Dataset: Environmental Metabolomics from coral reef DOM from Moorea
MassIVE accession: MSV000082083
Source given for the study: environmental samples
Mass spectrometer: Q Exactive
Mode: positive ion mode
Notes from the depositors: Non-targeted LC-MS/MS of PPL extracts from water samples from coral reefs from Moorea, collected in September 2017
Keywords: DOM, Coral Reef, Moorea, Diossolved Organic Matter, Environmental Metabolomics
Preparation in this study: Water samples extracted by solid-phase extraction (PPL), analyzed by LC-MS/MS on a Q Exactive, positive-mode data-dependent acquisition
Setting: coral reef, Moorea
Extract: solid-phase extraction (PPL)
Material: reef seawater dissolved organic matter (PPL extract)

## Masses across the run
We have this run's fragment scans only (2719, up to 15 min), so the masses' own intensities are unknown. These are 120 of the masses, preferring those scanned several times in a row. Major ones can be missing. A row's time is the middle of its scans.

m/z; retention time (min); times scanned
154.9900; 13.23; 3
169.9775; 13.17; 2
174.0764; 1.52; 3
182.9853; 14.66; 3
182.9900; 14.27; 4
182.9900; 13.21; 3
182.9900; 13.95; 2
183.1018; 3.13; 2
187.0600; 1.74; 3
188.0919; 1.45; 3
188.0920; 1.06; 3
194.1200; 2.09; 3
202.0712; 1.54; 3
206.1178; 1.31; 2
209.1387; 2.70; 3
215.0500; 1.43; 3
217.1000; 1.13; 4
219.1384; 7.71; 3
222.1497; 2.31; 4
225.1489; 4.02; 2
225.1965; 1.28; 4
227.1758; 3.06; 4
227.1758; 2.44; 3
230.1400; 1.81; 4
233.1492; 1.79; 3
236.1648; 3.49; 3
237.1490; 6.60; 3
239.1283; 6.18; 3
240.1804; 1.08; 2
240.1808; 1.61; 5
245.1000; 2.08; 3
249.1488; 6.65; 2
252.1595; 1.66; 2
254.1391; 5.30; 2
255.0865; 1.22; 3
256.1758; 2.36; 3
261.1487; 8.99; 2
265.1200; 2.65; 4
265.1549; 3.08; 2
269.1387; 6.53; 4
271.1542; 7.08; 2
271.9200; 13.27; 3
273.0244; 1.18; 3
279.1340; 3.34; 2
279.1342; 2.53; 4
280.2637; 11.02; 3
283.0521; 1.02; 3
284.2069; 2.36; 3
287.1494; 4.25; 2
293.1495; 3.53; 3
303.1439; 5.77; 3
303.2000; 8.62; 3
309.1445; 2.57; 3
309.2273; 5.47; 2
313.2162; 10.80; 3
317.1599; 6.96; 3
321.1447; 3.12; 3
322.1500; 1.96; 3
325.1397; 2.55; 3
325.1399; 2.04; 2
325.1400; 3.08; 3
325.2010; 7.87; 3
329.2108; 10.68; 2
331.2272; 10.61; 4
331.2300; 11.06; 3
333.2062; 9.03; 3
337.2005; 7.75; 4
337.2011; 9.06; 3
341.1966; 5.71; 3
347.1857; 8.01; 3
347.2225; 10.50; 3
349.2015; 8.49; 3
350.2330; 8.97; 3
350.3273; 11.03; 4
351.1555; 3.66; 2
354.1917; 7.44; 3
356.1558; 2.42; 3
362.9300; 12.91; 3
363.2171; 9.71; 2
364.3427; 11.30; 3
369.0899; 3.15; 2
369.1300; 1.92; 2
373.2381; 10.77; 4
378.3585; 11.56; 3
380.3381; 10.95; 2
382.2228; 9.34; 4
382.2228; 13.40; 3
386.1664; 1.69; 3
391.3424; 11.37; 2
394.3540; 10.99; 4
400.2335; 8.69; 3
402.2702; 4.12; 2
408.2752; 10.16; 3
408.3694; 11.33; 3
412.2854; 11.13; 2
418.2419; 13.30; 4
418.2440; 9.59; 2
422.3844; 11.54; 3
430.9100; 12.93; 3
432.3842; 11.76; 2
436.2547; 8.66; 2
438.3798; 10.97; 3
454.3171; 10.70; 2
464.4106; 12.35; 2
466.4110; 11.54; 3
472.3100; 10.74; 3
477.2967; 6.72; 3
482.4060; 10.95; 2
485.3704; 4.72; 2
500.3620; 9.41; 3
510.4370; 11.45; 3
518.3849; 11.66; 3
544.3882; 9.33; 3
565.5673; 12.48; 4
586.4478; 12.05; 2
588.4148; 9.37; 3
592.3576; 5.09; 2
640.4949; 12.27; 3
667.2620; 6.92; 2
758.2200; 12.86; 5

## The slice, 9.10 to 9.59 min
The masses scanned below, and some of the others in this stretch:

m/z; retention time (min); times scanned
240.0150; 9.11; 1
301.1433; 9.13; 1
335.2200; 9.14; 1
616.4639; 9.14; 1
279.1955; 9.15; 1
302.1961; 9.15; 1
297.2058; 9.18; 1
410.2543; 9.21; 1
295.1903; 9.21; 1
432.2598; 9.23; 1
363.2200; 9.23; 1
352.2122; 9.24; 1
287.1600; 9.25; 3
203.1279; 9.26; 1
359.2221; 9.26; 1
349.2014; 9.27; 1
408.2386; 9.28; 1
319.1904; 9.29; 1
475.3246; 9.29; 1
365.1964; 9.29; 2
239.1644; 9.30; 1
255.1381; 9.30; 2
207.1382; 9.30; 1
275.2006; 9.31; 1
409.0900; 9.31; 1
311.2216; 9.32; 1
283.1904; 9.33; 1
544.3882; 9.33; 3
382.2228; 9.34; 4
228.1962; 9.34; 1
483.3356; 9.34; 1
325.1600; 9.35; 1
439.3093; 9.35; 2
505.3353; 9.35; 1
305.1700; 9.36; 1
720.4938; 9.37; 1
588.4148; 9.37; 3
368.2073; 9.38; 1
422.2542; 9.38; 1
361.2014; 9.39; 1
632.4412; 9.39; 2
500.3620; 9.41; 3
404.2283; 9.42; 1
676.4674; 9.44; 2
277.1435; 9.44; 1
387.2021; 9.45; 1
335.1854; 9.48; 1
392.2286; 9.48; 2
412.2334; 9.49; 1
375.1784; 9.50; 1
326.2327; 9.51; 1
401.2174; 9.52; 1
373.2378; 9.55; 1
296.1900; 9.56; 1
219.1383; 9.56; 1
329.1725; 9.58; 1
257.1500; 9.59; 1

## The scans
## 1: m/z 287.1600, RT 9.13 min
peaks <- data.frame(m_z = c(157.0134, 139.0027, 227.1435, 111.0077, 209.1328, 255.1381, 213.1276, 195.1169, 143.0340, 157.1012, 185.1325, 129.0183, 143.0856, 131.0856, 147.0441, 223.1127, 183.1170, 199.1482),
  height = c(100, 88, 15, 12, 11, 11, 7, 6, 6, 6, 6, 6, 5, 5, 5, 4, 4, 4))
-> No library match. Formula: undetermined. By mass alone: 157.0134 C6H5O5+, 143.0340 C6H7O4+, 111.0077 C5H3O3+.

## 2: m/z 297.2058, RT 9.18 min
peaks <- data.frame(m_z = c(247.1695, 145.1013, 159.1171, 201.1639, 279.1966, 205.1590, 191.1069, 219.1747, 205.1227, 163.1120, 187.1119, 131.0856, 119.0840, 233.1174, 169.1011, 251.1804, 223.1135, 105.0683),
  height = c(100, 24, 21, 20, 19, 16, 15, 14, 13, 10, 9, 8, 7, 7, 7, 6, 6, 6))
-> C17H29O4+; most likely C17H28O4 as [M+H]+. No structure assigned.

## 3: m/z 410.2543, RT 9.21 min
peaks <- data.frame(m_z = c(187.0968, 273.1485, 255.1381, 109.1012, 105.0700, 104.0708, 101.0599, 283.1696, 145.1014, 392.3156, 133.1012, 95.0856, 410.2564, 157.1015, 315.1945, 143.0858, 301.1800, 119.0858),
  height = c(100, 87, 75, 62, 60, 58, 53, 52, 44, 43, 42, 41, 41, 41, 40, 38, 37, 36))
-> Peaks explained: 187.0968 C9H15O4+, 109.1012 C8H13+, 105.0700 C8H9+. Ion formula C22H36NO6+; adduct and structure open.

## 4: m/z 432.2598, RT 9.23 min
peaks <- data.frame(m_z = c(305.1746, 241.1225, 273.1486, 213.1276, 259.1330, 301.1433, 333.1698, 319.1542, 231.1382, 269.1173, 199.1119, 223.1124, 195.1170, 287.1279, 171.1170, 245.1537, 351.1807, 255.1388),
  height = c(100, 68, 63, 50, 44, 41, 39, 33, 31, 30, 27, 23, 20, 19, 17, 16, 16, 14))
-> C21H38NO8+; most likely C21H34O8 as [M+NH4]+. No structure assigned.

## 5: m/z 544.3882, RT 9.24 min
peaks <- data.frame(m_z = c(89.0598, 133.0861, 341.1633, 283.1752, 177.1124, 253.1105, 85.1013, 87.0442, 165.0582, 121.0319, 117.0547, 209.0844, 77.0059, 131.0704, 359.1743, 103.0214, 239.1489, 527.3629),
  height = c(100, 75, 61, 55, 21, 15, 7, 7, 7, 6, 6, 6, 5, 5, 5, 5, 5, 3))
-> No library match. Formula: undetermined. By mass alone: 133.0861 C6H13O3+, 117.0547 C5H9O3+, 89.0598 C4H9O2+, 87.0442 C4H7O2+, 85.1013 C6H13+.

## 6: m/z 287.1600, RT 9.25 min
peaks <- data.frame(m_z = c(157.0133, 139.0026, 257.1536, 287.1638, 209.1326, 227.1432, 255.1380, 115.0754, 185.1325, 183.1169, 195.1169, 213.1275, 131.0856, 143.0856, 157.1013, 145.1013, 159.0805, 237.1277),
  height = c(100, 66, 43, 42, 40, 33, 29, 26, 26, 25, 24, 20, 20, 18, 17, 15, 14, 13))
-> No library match. Formula: undetermined. By mass alone: 157.0133 C6H5O5+, 145.1013 C11H13+, 131.0856 C10H11+, 115.0754 C6H11O2+.

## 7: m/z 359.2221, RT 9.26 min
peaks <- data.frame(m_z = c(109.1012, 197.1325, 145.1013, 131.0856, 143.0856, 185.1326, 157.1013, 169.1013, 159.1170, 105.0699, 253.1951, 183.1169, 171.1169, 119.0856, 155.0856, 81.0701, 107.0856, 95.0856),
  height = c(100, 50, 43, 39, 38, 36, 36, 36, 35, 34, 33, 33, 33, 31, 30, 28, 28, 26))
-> Fragments: 197.1325 C15H17+, 109.1012 C8H13+. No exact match. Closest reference: 7-hydroxy-1,4a-dimethyl-9-oxo-7-propan-2-yl-2,3,4,4b,5,6,10,10a-octahydrophenanthrene-1-carboxylic acid, CC(C)C1(O)C=C2C(=O)CC3C(C)(C(=O)O)CCCC3(C)C2CC1 ([M+H-H2O]+ 317.2111), shifted by +42.0106 (+C2H2O). That gives C22H31O4+. Reads as an acetyl group added. The link is tentative.

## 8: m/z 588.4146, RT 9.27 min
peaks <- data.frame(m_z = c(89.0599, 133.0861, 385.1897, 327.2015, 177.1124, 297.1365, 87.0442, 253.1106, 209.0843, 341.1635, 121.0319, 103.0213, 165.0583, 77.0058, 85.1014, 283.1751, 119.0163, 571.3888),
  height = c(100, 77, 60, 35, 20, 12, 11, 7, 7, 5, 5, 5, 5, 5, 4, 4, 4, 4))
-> Best ion formula, uncertain: C28H62NO9S+.

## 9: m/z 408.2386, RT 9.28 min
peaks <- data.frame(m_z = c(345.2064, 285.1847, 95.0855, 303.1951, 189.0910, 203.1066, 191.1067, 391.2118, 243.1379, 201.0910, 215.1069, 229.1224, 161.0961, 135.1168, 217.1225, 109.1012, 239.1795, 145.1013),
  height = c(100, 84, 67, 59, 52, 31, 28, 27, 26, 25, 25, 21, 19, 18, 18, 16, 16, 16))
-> Peaks explained: 345.2064 C21H29O4+, 303.1951 C19H27O3+, 285.1847 C19H25O2+, 95.0855 C7H11+. C22H34NO6+; most likely C22H30O6 as [M+NH4]+. No structure assigned.

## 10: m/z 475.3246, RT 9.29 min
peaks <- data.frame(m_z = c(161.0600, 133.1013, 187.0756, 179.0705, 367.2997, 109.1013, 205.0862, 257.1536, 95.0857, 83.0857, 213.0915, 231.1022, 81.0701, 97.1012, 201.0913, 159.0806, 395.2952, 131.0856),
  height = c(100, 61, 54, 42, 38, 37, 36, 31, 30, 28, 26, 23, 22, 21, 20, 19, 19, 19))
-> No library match. Tentative formulas, best first: C29H47O3S+ 0.44. By mass alone: 133.1013 C10H13+, 109.1013 C8H13+, 95.0857 C7H11+, 83.0857 C6H11+, 81.0701 C6H9+.

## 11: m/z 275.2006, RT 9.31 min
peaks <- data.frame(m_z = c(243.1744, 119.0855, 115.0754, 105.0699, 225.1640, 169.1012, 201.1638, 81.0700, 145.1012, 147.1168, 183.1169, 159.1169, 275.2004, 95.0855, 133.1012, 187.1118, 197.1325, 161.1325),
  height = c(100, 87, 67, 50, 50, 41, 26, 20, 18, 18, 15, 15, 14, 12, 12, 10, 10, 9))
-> Assigned product ions: 243.1744 C17H23O+, 119.0855 C9H11+, 115.0754 C6H11O2+, 105.0699 C8H9+. Ion formula C18H27O2+; adduct and structure open.

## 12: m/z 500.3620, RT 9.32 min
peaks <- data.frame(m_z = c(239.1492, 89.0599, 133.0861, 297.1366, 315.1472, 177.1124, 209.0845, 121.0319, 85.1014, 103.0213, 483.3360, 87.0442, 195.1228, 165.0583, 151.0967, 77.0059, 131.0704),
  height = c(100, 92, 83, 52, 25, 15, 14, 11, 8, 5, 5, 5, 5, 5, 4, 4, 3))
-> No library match. Formula: undetermined. By mass alone: 133.0861 C6H13O3+, 89.0599 C4H9O2+, 85.1014 C6H13+.

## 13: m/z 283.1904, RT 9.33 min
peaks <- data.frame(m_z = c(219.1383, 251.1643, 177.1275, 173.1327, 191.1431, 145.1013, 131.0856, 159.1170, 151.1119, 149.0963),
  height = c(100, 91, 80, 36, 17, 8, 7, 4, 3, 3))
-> Fragments: 251.1643 C15H23O3+, 219.1383 C14H19O2+, 191.1431 C13H19O+, 177.1275 C12H17O+, 173.1327 C13H17+, 145.1013 C11H13+. C16H27O4+; most likely C16H26O4 as [M+H]+. No structure assigned.

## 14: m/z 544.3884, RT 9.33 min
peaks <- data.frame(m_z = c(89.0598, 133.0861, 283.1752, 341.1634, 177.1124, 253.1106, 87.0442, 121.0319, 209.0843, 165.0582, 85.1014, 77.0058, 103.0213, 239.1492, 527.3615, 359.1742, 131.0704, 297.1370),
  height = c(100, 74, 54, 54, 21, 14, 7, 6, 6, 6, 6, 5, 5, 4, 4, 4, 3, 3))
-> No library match. Formula: undetermined. By mass alone: 133.0861 C6H13O3+, 89.0598 C4H9O2+, 87.0442 C4H7O2+, 85.1014 C6H13+.

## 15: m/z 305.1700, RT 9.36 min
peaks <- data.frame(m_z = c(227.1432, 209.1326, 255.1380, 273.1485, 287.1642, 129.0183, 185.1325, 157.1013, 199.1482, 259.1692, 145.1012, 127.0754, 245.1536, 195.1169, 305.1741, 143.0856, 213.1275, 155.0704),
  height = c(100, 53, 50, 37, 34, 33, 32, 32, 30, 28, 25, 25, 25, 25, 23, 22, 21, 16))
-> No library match. Formula: undetermined. By mass alone: 157.1013 C12H13+, 155.0704 C8H11O3+, 145.1012 C11H13+, 143.0856 C11H11+, 127.0754 C7H11O2+.

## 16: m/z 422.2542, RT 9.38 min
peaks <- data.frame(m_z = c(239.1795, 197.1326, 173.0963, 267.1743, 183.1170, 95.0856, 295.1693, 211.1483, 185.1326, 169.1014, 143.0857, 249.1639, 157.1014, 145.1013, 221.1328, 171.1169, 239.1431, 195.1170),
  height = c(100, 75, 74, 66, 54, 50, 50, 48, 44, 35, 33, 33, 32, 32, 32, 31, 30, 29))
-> C23H36NO6+; most likely C23H32O6 as [M+NH4]+. No structure assigned.

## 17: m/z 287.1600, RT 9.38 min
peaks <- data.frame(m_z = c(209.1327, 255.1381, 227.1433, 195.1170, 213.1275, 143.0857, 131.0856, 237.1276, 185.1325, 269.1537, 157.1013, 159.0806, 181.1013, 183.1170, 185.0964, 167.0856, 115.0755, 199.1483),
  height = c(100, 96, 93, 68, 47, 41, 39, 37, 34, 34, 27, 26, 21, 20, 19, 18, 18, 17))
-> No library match. Formula: undetermined. By mass alone: 131.0856 C10H11+, 115.0755 C6H11O2+.

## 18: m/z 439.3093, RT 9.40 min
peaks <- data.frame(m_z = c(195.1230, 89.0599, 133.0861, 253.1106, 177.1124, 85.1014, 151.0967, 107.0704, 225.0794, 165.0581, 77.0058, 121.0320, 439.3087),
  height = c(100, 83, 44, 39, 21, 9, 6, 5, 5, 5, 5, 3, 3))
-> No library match. Tentative formulas, best first: C22H47O6S+ 0.48. By mass alone: 151.0967 C6H15O4+, 133.0861 C6H13O3+, 107.0704 C4H11O3+, 89.0599 C4H9O2+, 85.1014 C6H13+.

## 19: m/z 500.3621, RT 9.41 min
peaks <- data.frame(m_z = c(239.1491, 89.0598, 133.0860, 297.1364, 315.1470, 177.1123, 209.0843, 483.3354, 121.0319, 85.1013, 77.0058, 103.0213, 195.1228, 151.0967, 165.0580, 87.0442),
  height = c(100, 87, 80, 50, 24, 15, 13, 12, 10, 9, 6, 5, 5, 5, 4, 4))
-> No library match. Formula: undetermined. Losses from the precursor: NH3 to 483.3354. By mass alone: 133.0860 C6H13O3+, 89.0598 C4H9O2+, 85.1013 C6H13+.

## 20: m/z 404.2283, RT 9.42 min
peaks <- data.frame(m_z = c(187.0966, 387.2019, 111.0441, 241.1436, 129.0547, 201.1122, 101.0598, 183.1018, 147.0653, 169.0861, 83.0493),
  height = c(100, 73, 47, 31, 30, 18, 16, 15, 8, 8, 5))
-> C19H34NO8+; most likely C19H30O8 as [M+NH4]+. No structure assigned.

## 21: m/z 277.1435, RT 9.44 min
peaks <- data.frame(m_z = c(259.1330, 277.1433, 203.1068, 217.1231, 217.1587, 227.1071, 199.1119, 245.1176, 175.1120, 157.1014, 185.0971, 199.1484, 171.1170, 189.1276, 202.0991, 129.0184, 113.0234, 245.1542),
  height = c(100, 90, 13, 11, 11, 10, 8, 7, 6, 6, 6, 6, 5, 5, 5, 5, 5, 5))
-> Fragments: 259.1330 C16H19O3+, 227.1071 C15H15O2+, 217.1231 C14H17O2+, 203.1068 C13H15O2+. Ion formula C16H21O4+; adduct and structure open.

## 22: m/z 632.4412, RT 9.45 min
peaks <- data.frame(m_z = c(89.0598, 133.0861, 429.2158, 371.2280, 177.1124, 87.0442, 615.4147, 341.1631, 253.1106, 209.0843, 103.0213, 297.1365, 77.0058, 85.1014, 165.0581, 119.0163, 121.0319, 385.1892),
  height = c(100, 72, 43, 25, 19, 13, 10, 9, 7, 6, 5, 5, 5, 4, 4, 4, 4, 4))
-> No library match. Formula: undetermined. By mass alone: 133.0861 C6H13O3+, 89.0598 C4H9O2+, 87.0442 C4H7O2+.

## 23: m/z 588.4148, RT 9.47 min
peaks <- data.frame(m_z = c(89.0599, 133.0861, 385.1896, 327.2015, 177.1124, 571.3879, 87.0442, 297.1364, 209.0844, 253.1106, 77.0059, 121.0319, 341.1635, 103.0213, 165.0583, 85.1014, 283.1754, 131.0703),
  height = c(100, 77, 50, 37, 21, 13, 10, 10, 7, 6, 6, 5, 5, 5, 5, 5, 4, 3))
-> Peaks explained: 133.0861 C6H13O3+, 89.0599 C4H9O2+. Best ion formula, uncertain: C28H62NO9S+.

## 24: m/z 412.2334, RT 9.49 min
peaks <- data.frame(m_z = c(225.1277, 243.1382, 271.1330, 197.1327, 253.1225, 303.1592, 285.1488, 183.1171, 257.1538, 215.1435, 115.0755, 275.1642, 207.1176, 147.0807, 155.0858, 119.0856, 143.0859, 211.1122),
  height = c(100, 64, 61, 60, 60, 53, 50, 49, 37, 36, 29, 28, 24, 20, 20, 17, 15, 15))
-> Assigned ions: 303.1592 C18H23O4+, 225.1277 C16H17O+, 197.1327 C15H17+. C21H34NO7+; most likely C21H30O7 as [M+NH4]+. No structure assigned.

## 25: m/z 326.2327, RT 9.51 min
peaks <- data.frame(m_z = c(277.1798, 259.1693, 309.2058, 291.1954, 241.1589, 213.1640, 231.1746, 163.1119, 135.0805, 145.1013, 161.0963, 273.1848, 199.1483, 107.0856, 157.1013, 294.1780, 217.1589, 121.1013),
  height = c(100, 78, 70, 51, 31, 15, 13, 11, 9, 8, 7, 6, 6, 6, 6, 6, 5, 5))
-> Peaks explained: 277.1798 C17H25O3+, 259.1693 C17H23O2+. C18H32NO4+; most likely C18H28O4 as [M+NH4]+. No structure assigned.

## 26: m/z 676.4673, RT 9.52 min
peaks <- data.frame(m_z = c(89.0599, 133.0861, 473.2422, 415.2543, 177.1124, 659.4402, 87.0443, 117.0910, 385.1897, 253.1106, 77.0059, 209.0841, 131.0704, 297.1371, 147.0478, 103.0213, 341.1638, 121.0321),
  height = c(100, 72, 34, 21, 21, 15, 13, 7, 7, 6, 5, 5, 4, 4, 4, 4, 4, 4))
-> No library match. Formula: undetermined. Losses from the precursor: NH3 to 659.4402. By mass alone: 133.0861 C6H13O3+, 117.0910 C6H13O2+, 89.0599 C4H9O2+, 87.0443 C4H7O2+.

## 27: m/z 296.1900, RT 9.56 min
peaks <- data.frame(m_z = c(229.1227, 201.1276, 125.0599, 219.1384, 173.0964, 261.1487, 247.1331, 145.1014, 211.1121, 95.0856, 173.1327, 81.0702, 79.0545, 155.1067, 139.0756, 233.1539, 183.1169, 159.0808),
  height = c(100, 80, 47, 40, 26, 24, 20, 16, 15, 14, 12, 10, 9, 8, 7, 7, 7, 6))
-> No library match. Formula: undetermined. By mass alone: 173.1327 C13H17+, 145.1014 C11H13+, 95.0856 C7H11+, 81.0702 C6H9+, 79.0545 C6H7+.

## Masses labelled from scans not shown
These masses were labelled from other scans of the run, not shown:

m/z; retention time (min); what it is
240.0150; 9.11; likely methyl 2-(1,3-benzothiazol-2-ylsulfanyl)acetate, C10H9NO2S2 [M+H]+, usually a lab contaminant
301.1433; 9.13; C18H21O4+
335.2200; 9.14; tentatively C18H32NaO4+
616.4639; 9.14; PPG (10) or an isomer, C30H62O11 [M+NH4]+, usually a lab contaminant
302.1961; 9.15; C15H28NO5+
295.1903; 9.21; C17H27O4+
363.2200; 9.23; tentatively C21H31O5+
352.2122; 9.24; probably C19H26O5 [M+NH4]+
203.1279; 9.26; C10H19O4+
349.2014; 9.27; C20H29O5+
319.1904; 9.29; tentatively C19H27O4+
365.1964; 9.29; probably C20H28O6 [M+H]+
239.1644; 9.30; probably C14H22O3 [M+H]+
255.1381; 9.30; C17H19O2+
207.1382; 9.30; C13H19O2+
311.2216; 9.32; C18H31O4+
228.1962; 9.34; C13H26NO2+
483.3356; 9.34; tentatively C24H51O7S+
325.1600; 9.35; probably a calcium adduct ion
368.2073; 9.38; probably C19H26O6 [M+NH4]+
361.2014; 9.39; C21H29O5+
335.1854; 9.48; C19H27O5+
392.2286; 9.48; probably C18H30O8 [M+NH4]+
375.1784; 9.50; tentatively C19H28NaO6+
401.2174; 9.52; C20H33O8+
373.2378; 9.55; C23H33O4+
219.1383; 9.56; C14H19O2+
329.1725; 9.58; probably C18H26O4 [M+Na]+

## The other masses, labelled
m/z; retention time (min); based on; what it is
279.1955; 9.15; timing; probably [M+H-H2O]+ of the molecule that gives 297.2058 (C17H28O4)
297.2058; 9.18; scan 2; probably C17H28O4 [M+H]+
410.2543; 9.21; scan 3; C22H36NO6+
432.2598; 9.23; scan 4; probably C21H34O8 [M+NH4]+
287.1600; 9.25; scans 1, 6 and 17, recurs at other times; unknown (perhaps background, or a peak's tail)
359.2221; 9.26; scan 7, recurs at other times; C22H31O4+ (perhaps background, or a peak's tail)
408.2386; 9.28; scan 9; probably C22H30O6 [M+NH4]+
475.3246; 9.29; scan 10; unknown
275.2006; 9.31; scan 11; C18H27O2+
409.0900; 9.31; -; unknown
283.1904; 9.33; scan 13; probably C16H26O4 [M+H]+
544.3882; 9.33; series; probably an ethoxylated polymer, one of a series 44.026 Da apart in neutral mass
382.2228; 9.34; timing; probably [M+NH4]+ of the molecule that gives 365.1964 (C20H28O6)
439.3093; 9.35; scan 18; unknown
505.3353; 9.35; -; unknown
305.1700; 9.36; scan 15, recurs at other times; unknown (perhaps background, or a peak's tail)
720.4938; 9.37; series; probably an ethoxylated polymer, one of a series 44.026 Da apart in neutral mass
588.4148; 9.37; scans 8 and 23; tentatively C28H62NO9S+, in a PEG-type series, so probably a contaminant
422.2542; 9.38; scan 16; probably C23H32O6 [M+NH4]+
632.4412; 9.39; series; probably an ethoxylated polymer, one of a series 44.026 Da apart in neutral mass
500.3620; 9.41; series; probably an ethoxylated polymer, one of a series 44.026 Da apart in neutral mass
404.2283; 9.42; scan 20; probably C19H30O8 [M+NH4]+
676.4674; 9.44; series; probably an ethoxylated polymer, one of a series 44.026 Da apart in neutral mass
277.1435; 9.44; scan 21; C16H21O4+
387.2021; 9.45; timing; probably [M+H]+ of the molecule that gives 404.2283 (C19H30O8)
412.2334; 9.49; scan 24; probably C21H30O7 [M+NH4]+
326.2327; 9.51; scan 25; probably C18H28O4 [M+NH4]+
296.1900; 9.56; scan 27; unknown
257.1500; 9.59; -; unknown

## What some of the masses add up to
- At 9.18 min, 2 masses probably come from one molecule, C17H28O4: 297.2058 [M+H]+ and 279.1955 [M+H-H2O]+.
- At 9.29 min, 2 masses probably come from one molecule, C20H28O6: 365.1964 [M+H]+ and 382.2228 [M+NH4]+.
- At 9.42 min, 2 masses probably come from one molecule, C19H30O8: 404.2283 [M+NH4]+ and 387.2021 [M+H]+.